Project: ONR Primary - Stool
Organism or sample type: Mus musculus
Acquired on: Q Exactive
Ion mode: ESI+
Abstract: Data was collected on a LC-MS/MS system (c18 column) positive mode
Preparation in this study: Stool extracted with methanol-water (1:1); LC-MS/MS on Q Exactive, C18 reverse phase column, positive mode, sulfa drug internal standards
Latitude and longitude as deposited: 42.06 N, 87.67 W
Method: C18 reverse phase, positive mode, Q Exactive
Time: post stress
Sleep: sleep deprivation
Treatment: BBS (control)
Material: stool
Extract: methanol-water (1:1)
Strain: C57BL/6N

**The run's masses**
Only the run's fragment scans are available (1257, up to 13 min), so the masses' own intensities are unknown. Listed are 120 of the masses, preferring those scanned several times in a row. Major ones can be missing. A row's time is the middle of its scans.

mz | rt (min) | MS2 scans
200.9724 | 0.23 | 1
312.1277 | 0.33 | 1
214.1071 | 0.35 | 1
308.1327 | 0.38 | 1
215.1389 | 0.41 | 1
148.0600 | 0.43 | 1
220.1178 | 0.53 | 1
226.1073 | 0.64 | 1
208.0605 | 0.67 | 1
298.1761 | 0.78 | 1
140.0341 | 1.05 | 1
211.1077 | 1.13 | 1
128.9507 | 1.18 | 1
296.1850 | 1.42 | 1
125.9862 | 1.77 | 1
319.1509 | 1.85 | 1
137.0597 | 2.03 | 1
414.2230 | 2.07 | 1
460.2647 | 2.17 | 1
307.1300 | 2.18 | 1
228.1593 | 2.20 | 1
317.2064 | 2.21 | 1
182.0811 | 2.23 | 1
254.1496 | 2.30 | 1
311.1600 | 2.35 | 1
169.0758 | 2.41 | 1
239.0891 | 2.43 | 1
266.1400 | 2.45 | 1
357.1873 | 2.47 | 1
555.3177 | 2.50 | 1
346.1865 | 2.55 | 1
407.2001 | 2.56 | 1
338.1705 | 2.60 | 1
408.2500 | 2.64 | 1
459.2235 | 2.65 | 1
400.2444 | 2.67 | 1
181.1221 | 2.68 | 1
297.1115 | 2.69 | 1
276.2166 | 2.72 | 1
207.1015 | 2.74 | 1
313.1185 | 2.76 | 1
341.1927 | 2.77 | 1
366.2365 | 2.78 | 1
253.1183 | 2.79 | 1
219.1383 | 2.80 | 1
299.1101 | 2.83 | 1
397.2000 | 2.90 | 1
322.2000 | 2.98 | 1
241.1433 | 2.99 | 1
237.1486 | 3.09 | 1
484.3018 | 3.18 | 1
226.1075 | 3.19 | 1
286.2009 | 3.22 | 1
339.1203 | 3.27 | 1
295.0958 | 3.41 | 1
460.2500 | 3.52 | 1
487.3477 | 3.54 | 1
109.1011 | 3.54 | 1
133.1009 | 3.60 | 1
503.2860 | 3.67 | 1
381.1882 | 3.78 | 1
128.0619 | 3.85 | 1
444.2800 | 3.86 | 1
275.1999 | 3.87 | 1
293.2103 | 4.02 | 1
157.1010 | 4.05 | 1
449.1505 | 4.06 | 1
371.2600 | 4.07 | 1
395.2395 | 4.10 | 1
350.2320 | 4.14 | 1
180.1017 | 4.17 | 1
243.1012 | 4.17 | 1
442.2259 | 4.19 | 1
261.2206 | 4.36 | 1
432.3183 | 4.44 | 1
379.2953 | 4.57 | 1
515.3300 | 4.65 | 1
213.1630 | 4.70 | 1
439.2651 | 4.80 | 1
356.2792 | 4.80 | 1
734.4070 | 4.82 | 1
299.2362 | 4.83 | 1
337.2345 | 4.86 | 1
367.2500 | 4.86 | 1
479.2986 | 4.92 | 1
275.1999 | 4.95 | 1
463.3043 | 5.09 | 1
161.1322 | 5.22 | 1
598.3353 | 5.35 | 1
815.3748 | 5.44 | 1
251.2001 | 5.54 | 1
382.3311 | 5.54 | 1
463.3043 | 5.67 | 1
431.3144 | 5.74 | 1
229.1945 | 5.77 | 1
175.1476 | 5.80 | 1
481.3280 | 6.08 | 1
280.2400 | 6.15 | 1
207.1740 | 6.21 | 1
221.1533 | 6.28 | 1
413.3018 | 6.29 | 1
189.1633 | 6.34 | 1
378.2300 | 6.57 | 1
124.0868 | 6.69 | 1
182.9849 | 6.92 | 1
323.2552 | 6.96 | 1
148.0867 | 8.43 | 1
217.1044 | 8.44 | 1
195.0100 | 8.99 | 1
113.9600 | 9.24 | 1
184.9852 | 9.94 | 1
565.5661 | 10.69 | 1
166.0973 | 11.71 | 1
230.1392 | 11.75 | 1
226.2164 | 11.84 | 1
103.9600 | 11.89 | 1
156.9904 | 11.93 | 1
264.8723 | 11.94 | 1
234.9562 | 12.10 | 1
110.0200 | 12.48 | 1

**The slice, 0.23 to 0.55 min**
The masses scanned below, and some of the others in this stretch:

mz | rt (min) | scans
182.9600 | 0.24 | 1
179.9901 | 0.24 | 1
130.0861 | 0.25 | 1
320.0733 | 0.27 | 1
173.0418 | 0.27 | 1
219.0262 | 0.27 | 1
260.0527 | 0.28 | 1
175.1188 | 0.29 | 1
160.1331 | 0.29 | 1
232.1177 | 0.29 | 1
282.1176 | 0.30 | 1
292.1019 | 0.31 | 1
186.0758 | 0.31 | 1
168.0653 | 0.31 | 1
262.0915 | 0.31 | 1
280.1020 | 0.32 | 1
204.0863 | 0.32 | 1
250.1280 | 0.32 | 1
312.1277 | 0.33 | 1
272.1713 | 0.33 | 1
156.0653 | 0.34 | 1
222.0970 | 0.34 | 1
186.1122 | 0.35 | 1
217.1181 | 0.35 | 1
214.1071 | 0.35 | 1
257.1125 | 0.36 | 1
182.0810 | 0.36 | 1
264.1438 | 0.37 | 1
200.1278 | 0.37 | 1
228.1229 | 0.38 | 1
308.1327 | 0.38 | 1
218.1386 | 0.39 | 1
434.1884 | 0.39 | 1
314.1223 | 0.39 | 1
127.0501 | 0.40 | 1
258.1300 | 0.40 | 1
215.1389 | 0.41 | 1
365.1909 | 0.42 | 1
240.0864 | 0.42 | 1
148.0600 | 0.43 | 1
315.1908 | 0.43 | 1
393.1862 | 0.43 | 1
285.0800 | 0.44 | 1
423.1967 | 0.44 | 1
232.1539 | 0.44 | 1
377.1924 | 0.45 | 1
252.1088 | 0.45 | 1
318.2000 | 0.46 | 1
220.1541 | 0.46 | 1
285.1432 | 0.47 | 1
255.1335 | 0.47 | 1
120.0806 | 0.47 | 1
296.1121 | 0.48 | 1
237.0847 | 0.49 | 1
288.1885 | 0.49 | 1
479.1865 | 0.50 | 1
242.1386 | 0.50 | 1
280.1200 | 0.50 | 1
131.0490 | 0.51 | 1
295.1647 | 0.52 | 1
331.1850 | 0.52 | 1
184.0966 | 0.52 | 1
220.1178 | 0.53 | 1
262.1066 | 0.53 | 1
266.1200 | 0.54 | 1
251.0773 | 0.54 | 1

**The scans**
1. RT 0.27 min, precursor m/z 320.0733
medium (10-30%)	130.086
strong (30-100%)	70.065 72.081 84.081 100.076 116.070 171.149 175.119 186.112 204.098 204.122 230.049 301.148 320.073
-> Ion C10H19KNO8+, likely [M+K]+ of C10H19NO8; structure open. This ion alone may not settle the call.
Peaks: 70.065: C4H8N+; 72.081: C4H10N+; 84.081: C5H10N+; 100.076: C5H10NO+; 116.070: C5H10NO2+; 130.086: C6H12NO2+; 186.112: C9H16NO3+; 320.073: C10H19KNO8+ (precursor)

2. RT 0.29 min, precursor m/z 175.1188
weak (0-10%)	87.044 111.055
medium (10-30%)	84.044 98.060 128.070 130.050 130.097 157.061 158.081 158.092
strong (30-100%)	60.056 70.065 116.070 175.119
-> Level 3: C6H14N4O2 | [M+H]+ | Arginine or isomer | N=C(N)NCCCC(N)C(=O)O.
Peaks: 70.065: C4H8N+; 98.060: C5H8NO+ (CH7N3O lost); 116.070: C5H10NO2+ (CH5N3 lost); 130.097: C5H12N3O+ (CH3NO lost); 158.092: C6H12N3O2+ (NH3 lost); 175.119: C6H15N4O2+ (precursor)

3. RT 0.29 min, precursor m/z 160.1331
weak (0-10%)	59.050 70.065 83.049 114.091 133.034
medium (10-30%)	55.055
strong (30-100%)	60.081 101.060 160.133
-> Composition C8H18NO2+; not identified further.
Peaks: 55.055: C4H7+; 60.081: C3H10N+; 70.065: C4H8N+ (C4H10O2 lost); 83.049: C5H7O+; 101.060: C5H9O2+ (C3H9N lost); 160.133: C8H18NO2+ (precursor)

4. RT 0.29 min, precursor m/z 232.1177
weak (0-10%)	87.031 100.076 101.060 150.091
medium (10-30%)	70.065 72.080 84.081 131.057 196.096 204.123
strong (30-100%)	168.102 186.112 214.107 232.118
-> Composition C10H18NO5+; not identified further.
Peaks: 70.065: C4H8N+; 72.080: C4H10N+; 84.081: C5H10N+; 100.076: C5H10NO+; 101.060: C5H9O2+; 150.091: C9H12NO+; 168.102: C9H14NO2+ (CH2O2 + H2O lost); 186.112: C9H16NO3+ (CH2O2 lost); 196.096: C10H14NO3+ (2 H2O lost); 204.123: C9H18NO4+ (CO lost); 214.107: C10H16NO4+ (H2O lost); 232.118: C10H18NO5+ (precursor)

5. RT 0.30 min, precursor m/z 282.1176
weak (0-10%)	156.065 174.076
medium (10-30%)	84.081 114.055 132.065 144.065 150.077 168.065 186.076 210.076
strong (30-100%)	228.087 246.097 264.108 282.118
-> Comes out with scan 1, and the two masses fit one molecule, C10H19NO8, as [M+K]+ there and [M+H]+ here. So this ion is probably C10H20NO8+.
Peaks: 84.081: C5H10N+; 114.055: C5H8NO2+; 132.065: C5H10NO3+; 144.065: C6H10NO3+; 156.065: C7H10NO3+; 168.065: C8H10NO3+; 174.076: C7H12NO4+; 186.076: C8H12NO4+; 210.076: C10H12NO4+; 228.087: C10H14NO5+ (3 H2O lost); 246.097: C10H16NO6+ (2 H2O lost); 264.108: C10H18NO7+ (H2O lost); 282.118: C10H20NO8+ (precursor)

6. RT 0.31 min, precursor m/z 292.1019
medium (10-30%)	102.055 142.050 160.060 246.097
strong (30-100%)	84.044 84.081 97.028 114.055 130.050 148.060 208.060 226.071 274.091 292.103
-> Composition C11H18NO8+; not identified further.
Peaks: 84.044: C4H6NO+; 84.081: C5H10N+; 97.028: C5H5O2+; 102.055: C4H8NO2+; 114.055: C5H8NO2+; 130.050: C5H8NO3+; 142.050: C6H8NO3+; 148.060: C5H10NO4+; 160.060: C6H10NO4+; 208.060: C10H10NO4+; 226.071: C10H12NO5+; 246.097: C10H16NO6+ (CH2O2 lost); 274.091: C11H16NO7+ (H2O lost); 292.103: C11H18NO8+ (precursor)

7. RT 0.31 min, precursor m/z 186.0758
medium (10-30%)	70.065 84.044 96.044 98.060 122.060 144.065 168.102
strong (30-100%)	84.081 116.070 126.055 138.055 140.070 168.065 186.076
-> Composition C8H12NO4+; not identified further.
Peaks: 70.065: C4H8N+; 84.044: C4H6NO+; 84.081: C5H10N+; 96.044: C5H6NO+ (C3H6O3 lost); 98.060: C5H8NO+ (C3H4O3 lost); 116.070: C5H10NO2+ (C3H2O2 lost); 122.060: C7H8NO+ (CH2O2 + H2O lost); 126.055: C6H8NO2+ (C2H4O2 lost); 138.055: C7H8NO2+ (CH4O2 lost); 140.070: C7H10NO2+ (CH2O2 lost); 144.065: C6H10NO3+ (C2H2O lost); 168.065: C8H10NO3+ (H2O lost); 186.076: C8H12NO4+ (precursor)

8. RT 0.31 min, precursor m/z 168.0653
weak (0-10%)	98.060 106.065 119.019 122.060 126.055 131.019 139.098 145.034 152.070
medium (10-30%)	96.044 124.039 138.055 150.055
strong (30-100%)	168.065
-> Composition C8H10NO3+; not identified further.
Peaks: 96.044: C5H6NO+ (C3H4O2 lost); 98.060: C5H8NO+ (C3H2O2 lost); 106.065: C7H8N+ (CH2O3 lost); 122.060: C7H8NO+ (CH2O2 lost); 124.039: C6H6NO2+ (C2H4O lost); 126.055: C6H8NO2+ (C2H2O lost); 138.055: C7H8NO2+ (CH2O lost); 150.055: C8H8NO2+ (H2O lost); 168.065: C8H10NO3+ (precursor)

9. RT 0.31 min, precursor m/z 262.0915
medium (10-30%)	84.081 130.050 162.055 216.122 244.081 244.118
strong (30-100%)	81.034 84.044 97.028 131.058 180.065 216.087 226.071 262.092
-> Composition C10H16NO7+; not identified further.
Peaks: 81.034: C5H5O+; 84.044: C4H6NO+; 84.081: C5H10N+; 97.028: C5H5O2+; 130.050: C5H8NO3+; 162.055: C9H8NO2+; 180.065: C9H10NO3+; 216.087: C9H14NO5+ (CH2O2 lost); 226.071: C10H12NO5+ (2 H2O lost); 244.081: C10H14NO6+ (H2O lost); 262.092: C10H16NO7+ (precursor)

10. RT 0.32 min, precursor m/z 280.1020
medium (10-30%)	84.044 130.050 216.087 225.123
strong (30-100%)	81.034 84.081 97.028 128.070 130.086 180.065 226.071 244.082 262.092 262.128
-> Ion C10H18NO8+, likely [M+H]+ of C10H17NO8; structure open.
Peaks: 81.034: C5H5O+; 84.044: C4H6NO+; 84.081: C5H10N+; 97.028: C5H5O2+; 128.070: C6H10NO2+; 130.050: C5H8NO3+; 130.086: C6H12NO2+; 180.065: C9H10NO3+; 216.087: C9H14NO5+ (CH2O2 + H2O lost); 226.071: C10H12NO5+ (3 H2O lost); 244.082: C10H14NO6+ (2 H2O lost); 262.092: C10H16NO7+ (H2O lost)

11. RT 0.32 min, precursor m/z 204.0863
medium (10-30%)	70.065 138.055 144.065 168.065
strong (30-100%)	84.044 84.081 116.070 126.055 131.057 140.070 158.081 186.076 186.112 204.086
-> Composition C8H14NO5+; not identified further.
Peaks: 70.065: C4H8N+; 84.044: C4H6NO+; 84.081: C5H10N+; 116.070: C5H10NO2+ (C3H4O3 lost); 126.055: C6H8NO2+ (C2H6O3 lost); 138.055: C7H8NO2+; 140.070: C7H10NO2+ (CH2O2 + H2O lost); 144.065: C6H10NO3+ (C2H4O2 lost); 158.081: C7H12NO3+ (CH2O2 lost); 168.065: C8H10NO3+ (2 H2O lost); 186.076: C8H12NO4+ (H2O lost); 204.086: C8H14NO5+ (precursor)

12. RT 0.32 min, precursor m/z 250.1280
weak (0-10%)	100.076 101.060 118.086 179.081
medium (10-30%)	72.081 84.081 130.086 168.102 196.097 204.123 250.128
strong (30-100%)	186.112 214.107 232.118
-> Ion C10H20NO6+, likely [M+H]+ of C10H19NO6; structure open.
Peaks: 72.081: C4H10N+; 84.081: C5H10N+; 100.076: C5H10NO+; 101.060: C5H9O2+; 118.086: C5H12NO2+; 130.086: C6H12NO2+; 168.102: C9H14NO2+; 186.112: C9H16NO3+ (CH2O2 + H2O lost); 196.097: C10H14NO3+ (3 H2O lost); 204.123: C9H18NO4+ (CH2O2 lost); 214.107: C10H16NO4+ (2 H2O lost); 232.118: C10H18NO5+ (H2O lost); 250.128: C10H20NO6+ (precursor)
Possible structures for C10H19NO6 [M+H]+ (probability): CC(C)C(NCC1(O)OCC(O)C1O)C(=O)O (in silico), p=12%; CC(C)C(NCC(=O)C(O)C(O)CO)C(=O)O, p=8%; not listed, p=80%

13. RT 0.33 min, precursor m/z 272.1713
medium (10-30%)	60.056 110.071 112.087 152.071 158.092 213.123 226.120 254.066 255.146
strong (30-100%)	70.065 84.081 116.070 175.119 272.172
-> Level 3: C11H21N5O3 | [M+H]+ | Prolylarginine or isomer | N=C(N)NCCCC(NC(=O)C1CCCN1)C(=O)O.
Peaks: 70.065: C4H8N+; 84.081: C5H10N+; 110.071: C5H8N3+; 112.087: C5H10N3+; 116.070: C5H10NO2+; 158.092: C6H12N3O2+; 175.119: C6H15N4O2+ (C5H7NO lost); 213.123: C10H17N2O3+ (CH5N3 lost); 255.146: C11H19N4O3+ (NH3 lost); 272.172: C11H22N5O3+ (precursor)

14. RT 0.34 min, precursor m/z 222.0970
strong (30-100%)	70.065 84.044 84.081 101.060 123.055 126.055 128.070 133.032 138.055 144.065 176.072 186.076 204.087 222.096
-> Ion C8H16NO6+, likely [M+H]+ of C8H15NO6; structure open.
Peaks: 70.065: C4H8N+; 84.044: C4H6NO+; 84.081: C5H10N+; 101.060: C5H9O2+; 126.055: C6H8NO2+; 128.070: C6H10NO2+ (C2H6O4 lost); 138.055: C7H8NO2+; 144.065: C6H10NO3+ (C2H6O3 lost); 186.076: C8H12NO4+ (2 H2O lost); 204.087: C8H14NO5+ (H2O lost); 222.096: C8H16NO6+ (precursor)
Possible structures for C8H15NO6 [M+H]+ (probability): N-Acetyl-D-Mannosamine, CC(=O)NC(C=O)C(O)C(O)C(O)CO, p=28%; N-acetylglucosamine, CC(=O)NC1C(O)OC(CO)C(O)C1O, p=9%; CN(C=O)C1C(O)OC(CO)C(O)C1O, p=7%; O=CCNC1C(O)OC(CO)C(O)C1O, p=3%; not listed, p=53%

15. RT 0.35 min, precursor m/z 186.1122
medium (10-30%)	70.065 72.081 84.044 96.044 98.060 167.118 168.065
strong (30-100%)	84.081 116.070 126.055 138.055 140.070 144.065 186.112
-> Composition C9H16NO3+; not identified further.
Peaks: 70.065: C4H8N+; 72.081: C4H10N+; 84.044: C4H6NO+; 84.081: C5H10N+; 96.044: C5H6NO+ (C4H10O2 lost); 98.060: C5H8NO+ (C4H8O2 lost); 116.070: C5H10NO2+ (C4H6O lost); 126.055: C6H8NO2+ (C3H8O lost); 138.055: C7H8NO2+; 140.070: C7H10NO2+ (C2H6O lost); 144.065: C6H10NO3+ (C3H6 lost); 186.112: C9H16NO3+ (precursor)
Possible structures for C9H19NO5 [M+H-2H2O]+ (probability): 3,4,5,6-tetrahydroxy-2-(propan-2-ylamino)hexanal, CC(C)NC(C=O)C(O)C(O)C(O)CO, p=10%; not listed, p=90%

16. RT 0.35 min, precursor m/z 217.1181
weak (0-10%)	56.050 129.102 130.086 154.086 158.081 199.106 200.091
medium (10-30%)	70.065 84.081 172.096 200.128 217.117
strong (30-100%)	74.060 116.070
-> Ion C9H17N2O4+, likely [M+H]+ of C9H16N2O4; structure open.
Peaks: 56.050: C3H6N+; 70.065: C4H8N+; 74.060: C3H8NO+; 84.081: C5H10N+; 116.070: C5H10NO2+; 129.102: C6H13N2O+ (C3H4O3 lost); 130.086: C6H12NO2+ (C3H5NO2 lost); 154.086: C8H12NO2+ (CH5NO2 lost); 158.081: C7H12NO3+ (C2H5NO lost); 172.096: C8H14NO3+ (CH3NO lost); 200.091: C9H14NO4+ (NH3 lost); 217.117: C9H17N2O4+ (precursor)
Possible structures for C9H16N2O4 [M+H]+ (probability): H-thr-pro-oh, CC(O)C(N)C(=O)N1CCCC1C(=O)O, p=47%; not listed, p=53%

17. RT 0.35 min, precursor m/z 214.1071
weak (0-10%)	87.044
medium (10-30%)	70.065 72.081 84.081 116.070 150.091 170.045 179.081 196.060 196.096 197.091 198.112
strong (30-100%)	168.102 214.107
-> Comes out with scan 12, and the two masses fit one molecule, C10H19NO6, as [M+H]+ there and [M+H-2H2O]+ here. The ion is then C10H16NO4+.
Peaks: 70.065: C4H8N+; 72.081: C4H10N+; 84.081: C5H10N+; 87.044: C4H7O2+; 116.070: C5H10NO2+ (C5H6O2 lost); 150.091: C9H12NO+ (CH2O2 + H2O lost); 168.102: C9H14NO2+ (CH2O2 lost); 170.045: C7H8NO4+ (C3H8 lost); 196.096: C10H14NO3+ (H2O lost); 214.107: C10H16NO4+ (precursor)

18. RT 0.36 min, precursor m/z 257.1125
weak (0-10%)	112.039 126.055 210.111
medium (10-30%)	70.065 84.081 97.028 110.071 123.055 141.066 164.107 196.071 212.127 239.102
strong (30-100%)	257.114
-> Composition C11H17N2O5+; not identified further.
Peaks: 70.065: C4H8N+; 84.081: C5H10N+; 97.028: C5H5O2+; 112.039: C5H6NO2+; 123.055: C6H7N2O+; 126.055: C6H8NO2+; 141.066: C6H9N2O2+; 164.107: C10H14NO+ (CH3NO4 lost); 239.102: C11H15N2O4+ (H2O lost); 257.114: C11H17N2O5+ (precursor)
Possible structures for C11H16N2O5 [M+H]+ (probability): 1-(beta-Ribofuranosyl)-1,4-dihydronicotinamide, NC(=O)C1=CN(C2OC(CO)C(O)C2O)C=CC1, p=24%; O=C(NC1OC(CO)C(O)C1O)C1C=NC=CC1, p=4%; not listed, p=72%

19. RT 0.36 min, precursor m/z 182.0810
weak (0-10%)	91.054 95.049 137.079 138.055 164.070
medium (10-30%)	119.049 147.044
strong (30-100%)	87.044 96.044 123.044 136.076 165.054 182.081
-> C9H11NO3, [M+H]+: Tyrosine or an isomer (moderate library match). NC(Cc1ccc(O)cc1)C(=O)O.
Peaks: 91.054: C7H7+ (C2H5NO3 lost); 95.049: C6H7O+ (C3H5NO2 lost); 119.049: C8H7O+ (CH5NO2 lost); 123.044: C7H7O2+ (C2H5NO lost); 136.076: C8H10NO+ (CH2O2 lost); 147.044: C9H7O2+ (H2O + NH3 lost); 165.054: C9H9O3+ (NH3 lost); 182.081: C9H12NO3+ (precursor)

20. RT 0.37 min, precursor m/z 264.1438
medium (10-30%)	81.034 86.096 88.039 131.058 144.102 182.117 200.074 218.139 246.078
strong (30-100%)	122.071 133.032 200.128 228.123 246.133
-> Ion C11H22NO6+, likely [M+H]+ of C11H21NO6; structure open. Likely class: Carboxylic acids and derivatives.
Peaks: 81.034: C5H5O+; 86.096: C5H12N+; 88.039: C3H6NO2+; 144.102: C7H14NO2+; 182.117: C10H16NO2+; 200.128: C10H18NO3+ (CH2O2 + H2O lost); 218.139: C10H20NO4+ (CH2O2 lost); 228.123: C11H18NO4+ (2 H2O lost); 246.133: C11H20NO5+ (H2O lost)
Possible structures for C11H21NO6 [M+H]+ (probability): CC(C)CC(NCC(=O)C(O)C(O)CO)C(=O)O, p=19%; CC(C)CC(NCC1(O)OCC(O)C1O)C(=O)O (in silico), p=6%; not listed, p=75%

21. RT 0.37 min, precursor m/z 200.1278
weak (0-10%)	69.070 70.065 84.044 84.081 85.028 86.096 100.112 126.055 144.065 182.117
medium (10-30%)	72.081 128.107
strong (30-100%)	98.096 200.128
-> Composition C10H18NO3+; not identified further.
Peaks: 69.070: C5H9+; 70.065: C4H8N+; 72.081: C4H10N+; 84.044: C4H6NO+; 84.081: C5H10N+; 85.028: C4H5O2+; 86.096: C5H12N+; 98.096: C6H12N+; 100.112: C6H14N+; 126.055: C6H8NO2+ (C4H10O lost); 128.107: C7H14NO+ (C3H4O2 lost); 144.065: C6H10NO3+ (C4H8 lost); 182.117: C10H16NO2+ (H2O lost); 200.128: C10H18NO3+ (precursor)

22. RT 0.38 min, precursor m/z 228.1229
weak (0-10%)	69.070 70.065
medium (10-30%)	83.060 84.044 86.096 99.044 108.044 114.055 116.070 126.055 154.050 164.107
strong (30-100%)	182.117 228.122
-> Appears at about the same time as scan 20, and the two masses fit one molecule, C11H21NO6, as [M+H]+ there and [M+H-2H2O]+ here. So this ion is probably C11H18NO4+.
Peaks: 69.070: C5H9+; 70.065: C4H8N+; 84.044: C4H6NO+; 86.096: C5H12N+; 99.044: C5H7O2+; 108.044: C6H6NO+; 114.055: C5H8NO2+; 116.070: C5H10NO2+; 126.055: C6H8NO2+; 154.050: C7H8NO3+ (C4H10O lost); 164.107: C10H14NO+ (CH2O2 + H2O lost); 182.117: C10H16NO2+ (CH2O2 lost); 228.122: C11H18NO4+ (precursor)

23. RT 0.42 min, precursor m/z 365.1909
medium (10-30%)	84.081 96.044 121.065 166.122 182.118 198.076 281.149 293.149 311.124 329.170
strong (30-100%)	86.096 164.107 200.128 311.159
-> Best ion formula, uncertain: C15H29N2O8+.
Peaks: 84.081: C5H10N+; 86.096: C5H12N+; 96.044: C5H6NO+; 121.065: C8H9O+; 164.107: C10H14NO+; 166.122: C10H16NO+; 182.118: C10H16NO2+; 198.076: C9H12NO4+; 200.128: C10H18NO3+; 281.149: C14H21N2O4+; 293.149: C15H21N2O4+; 311.159: C15H23N2O5+ (3 H2O lost); 329.170: C15H25N2O6+ (2 H2O lost)

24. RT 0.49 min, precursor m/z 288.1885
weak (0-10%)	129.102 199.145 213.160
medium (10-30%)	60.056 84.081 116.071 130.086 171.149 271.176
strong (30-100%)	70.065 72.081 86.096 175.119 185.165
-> Small ions: 86.096 C5H12N+, 84.081 C5H10N+, 72.081 C4H10N+, 70.065 C4H8N+. No formula scored well. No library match.

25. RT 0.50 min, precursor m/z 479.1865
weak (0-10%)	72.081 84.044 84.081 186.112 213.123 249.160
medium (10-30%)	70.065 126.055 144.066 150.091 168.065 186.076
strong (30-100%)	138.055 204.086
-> [M+H-H2O]+ of C19H32N2O13; probably (NAG)(NAM)-None, CC(=O)NC1C(OC2C(CO)OC(O)C(NC(C)=O)C2OC(C)C(=O)O)OC(CO)C(O)C1O or a near isomer. Likely class: Organooxygen compounds.
Peaks: 70.065: C4H8N+; 84.044: C4H6NO+; 84.081: C5H10N+; 126.055: C6H8NO2+; 138.055: C7H8NO2+; 144.066: C6H10NO3+; 150.091: C9H12NO+; 168.065: C8H10NO3+; 186.076: C8H12NO4+; 204.086: C8H14NO5+; 249.160: C14H21N2O2+
Possible structures (probability): (NAG)(NAM)-None, CC(=O)NC1C(OC2C(CO)OC(O)C(NC(C)=O)C2OC(C)C(=O)O)OC(CO)C(O)C1O as [M+H-H2O]+, p=47%; (NAG)(anNAM)-None, CC(=O)NC1C(OC2C3COC(O3)C(NC(C)=O)C2OC(C)C(=O)O)OC(CO)C(O)C1O as [M+H]+, p=7%; beta-MurNAc-(1->4)-GlcpNAc, CC(=O)NC1C(O)OC(CO)C(OC2OC(CO)C(O)C(OC(C)C(=O)O)C2NC(C)=O)C1O as [M+H-H2O]+, p=7%; CC(=O)NC1C(OC(=O)C(C)OC2C(O)C(CO)OC(O)C2NC(C)=O)OC(CO)C(O)C1O as [M+H-H2O]+, p=3%; not listed, p=36%

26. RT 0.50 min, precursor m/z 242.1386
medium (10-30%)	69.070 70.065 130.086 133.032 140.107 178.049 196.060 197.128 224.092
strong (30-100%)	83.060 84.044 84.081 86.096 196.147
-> Best ion formula, uncertain: C12H20NO4+. This ion alone may not settle the call.

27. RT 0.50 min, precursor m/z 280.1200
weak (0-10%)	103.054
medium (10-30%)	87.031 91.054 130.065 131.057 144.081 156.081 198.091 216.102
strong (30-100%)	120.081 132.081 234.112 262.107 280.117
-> Likely metal adduct ion.

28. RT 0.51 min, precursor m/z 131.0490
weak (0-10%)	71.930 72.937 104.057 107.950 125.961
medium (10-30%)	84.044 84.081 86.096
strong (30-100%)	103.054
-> Losses from the precursor: CO to 103.054. Small ions: 103.054 C8H7+, 84.081 C5H10N+. No formula scored well. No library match.

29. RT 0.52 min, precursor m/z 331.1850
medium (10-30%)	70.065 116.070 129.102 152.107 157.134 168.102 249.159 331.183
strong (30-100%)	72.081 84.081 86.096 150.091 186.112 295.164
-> Best ion formula, uncertain: C15H27N2O6+.
Peaks: 70.065: C4H8N+; 72.081: C4H10N+; 84.081: C5H10N+; 86.096: C5H12N+; 116.070: C5H10NO2+; 129.102: C6H13N2O+; 150.091: C9H12NO+; 152.107: C9H14NO+; 157.134: C8H17N2O+; 168.102: C9H14NO2+; 186.112: C9H16NO3+; 249.159: C14H21N2O2+; 295.164: C15H23N2O4+ (2 H2O lost); 331.183: C15H27N2O6+ (precursor)

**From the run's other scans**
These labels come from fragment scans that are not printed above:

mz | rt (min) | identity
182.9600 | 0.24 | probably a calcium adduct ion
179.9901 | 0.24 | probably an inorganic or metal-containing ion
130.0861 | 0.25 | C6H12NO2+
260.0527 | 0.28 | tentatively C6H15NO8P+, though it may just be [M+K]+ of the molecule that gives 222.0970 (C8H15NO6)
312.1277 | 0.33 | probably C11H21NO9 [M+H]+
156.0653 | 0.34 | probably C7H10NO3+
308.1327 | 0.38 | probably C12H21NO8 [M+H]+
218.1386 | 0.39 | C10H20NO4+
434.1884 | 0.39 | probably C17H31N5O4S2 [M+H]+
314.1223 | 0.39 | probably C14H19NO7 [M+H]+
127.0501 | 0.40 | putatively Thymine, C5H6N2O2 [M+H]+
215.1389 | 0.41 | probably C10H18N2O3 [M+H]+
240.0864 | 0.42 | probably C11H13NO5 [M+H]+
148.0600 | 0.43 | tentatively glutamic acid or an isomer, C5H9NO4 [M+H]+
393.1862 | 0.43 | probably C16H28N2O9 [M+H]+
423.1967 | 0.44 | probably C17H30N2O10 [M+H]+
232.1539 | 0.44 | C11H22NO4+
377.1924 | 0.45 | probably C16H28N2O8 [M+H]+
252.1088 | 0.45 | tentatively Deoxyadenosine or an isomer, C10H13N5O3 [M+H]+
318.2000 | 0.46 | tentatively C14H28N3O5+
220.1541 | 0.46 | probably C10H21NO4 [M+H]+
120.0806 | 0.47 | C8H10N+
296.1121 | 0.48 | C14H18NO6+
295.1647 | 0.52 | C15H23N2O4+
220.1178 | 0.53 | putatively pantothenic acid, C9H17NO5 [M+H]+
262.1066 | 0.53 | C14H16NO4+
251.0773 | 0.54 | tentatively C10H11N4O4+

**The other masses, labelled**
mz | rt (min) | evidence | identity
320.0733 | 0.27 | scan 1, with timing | probably [M+K]+ of the molecule that gives 282.1176 (C10H19NO8)
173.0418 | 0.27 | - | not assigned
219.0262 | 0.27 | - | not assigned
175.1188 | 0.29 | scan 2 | tentatively Arginine or an isomer, C6H14N4O2 [M+H]+
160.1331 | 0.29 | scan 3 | C8H18NO2+
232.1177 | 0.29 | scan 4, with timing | probably [M+H-H2O]+ of the molecule that gives 250.1280 (C10H19NO6)
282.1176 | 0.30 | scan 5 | probably C10H19NO8 [M+H]+
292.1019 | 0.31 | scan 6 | C11H18NO8+
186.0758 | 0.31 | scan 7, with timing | probably [M+H-2H2O]+ of the molecule that gives 222.0970 (C8H15NO6)
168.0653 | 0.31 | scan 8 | C8H10NO3+
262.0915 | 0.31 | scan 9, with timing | probably [M+H-H2O]+ of the molecule that gives 280.1020 (C10H17NO8)
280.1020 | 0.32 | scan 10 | probably C10H17NO8 [M+H]+
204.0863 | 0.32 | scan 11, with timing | probably [M+H-H2O]+ of the molecule that gives 222.0970 (C8H15NO6)
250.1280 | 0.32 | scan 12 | probably C10H19NO6 [M+H]+
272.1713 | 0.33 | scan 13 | tentatively Prolylarginine or an isomer, C11H21N5O3 [M+H]+
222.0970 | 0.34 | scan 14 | probably C8H15NO6 [M+H]+
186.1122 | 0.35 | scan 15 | C9H16NO3+
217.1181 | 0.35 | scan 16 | probably C9H16N2O4 [M+H]+
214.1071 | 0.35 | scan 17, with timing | probably [M+H-2H2O]+ of the molecule that gives 250.1280 (C10H19NO6)
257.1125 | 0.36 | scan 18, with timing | probably [M+NH4]+ of the molecule that gives 240.0864 (C11H13NO5)
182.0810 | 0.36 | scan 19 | tentatively Tyrosine or an isomer, C9H11NO3 [M+H]+
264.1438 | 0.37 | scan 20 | probably C11H21NO6 [M+H]+
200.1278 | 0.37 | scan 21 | C10H18NO3+
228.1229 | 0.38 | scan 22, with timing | probably [M+H-2H2O]+ of the molecule that gives 264.1438 (C11H21NO6)
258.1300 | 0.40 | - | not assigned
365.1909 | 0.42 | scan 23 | tentatively C15H29N2O8+
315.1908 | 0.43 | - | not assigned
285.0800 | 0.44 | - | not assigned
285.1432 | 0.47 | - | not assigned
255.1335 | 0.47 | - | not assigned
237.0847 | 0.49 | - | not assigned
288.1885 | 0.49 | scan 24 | not assigned
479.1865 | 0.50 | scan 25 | likely (NAG)(NAM)-None or an isomer, C19H32N2O13 [M+H-H2O]+
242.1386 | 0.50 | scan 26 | tentatively C12H20NO4+
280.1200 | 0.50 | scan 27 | probably a metal adduct ion
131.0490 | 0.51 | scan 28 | not assigned
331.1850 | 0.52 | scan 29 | tentatively C15H27N2O6+
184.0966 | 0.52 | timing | probably [M+H-2H2O]+ of the molecule that gives 220.1178 (putatively pantothenic acid)
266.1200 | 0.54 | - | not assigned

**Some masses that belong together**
- At 0.30 min, 2 masses probably come from one molecule, C10H19NO8: 282.1176 [M+H]+ and 320.0733 [M+K]+.
- At 0.32 min, 2 masses probably come from one molecule, C10H17NO8: 280.1020 [M+H]+ and 262.0915 [M+H-H2O]+.
- At 0.32 min, 3 masses probably come from one molecule, C10H19NO6: 250.1280 [M+H]+, 232.1177 [M+H-H2O]+ and 214.1071 [M+H-2H2O]+.
- At 0.34 min, 3 masses probably come from one molecule, C8H15NO6: 222.0970 [M+H]+, 204.0863 [M+H-H2O]+ and 186.0758 [M+H-2H2O]+.
- At 0.37 min, 2 masses probably come from one molecule, C11H21NO6: 264.1438 [M+H]+ and 228.1229 [M+H-2H2O]+.
- At 0.42 min, 2 masses probably come from one molecule, C11H13NO5: 240.0864 [M+H]+ and 257.1125 [M+NH4]+.
- At 0.53 min, 2 masses probably come from one molecule, putatively pantothenic acid (C9H17NO5): 220.1178 [M+H]+ and 184.0966 [M+H-2H2O]+.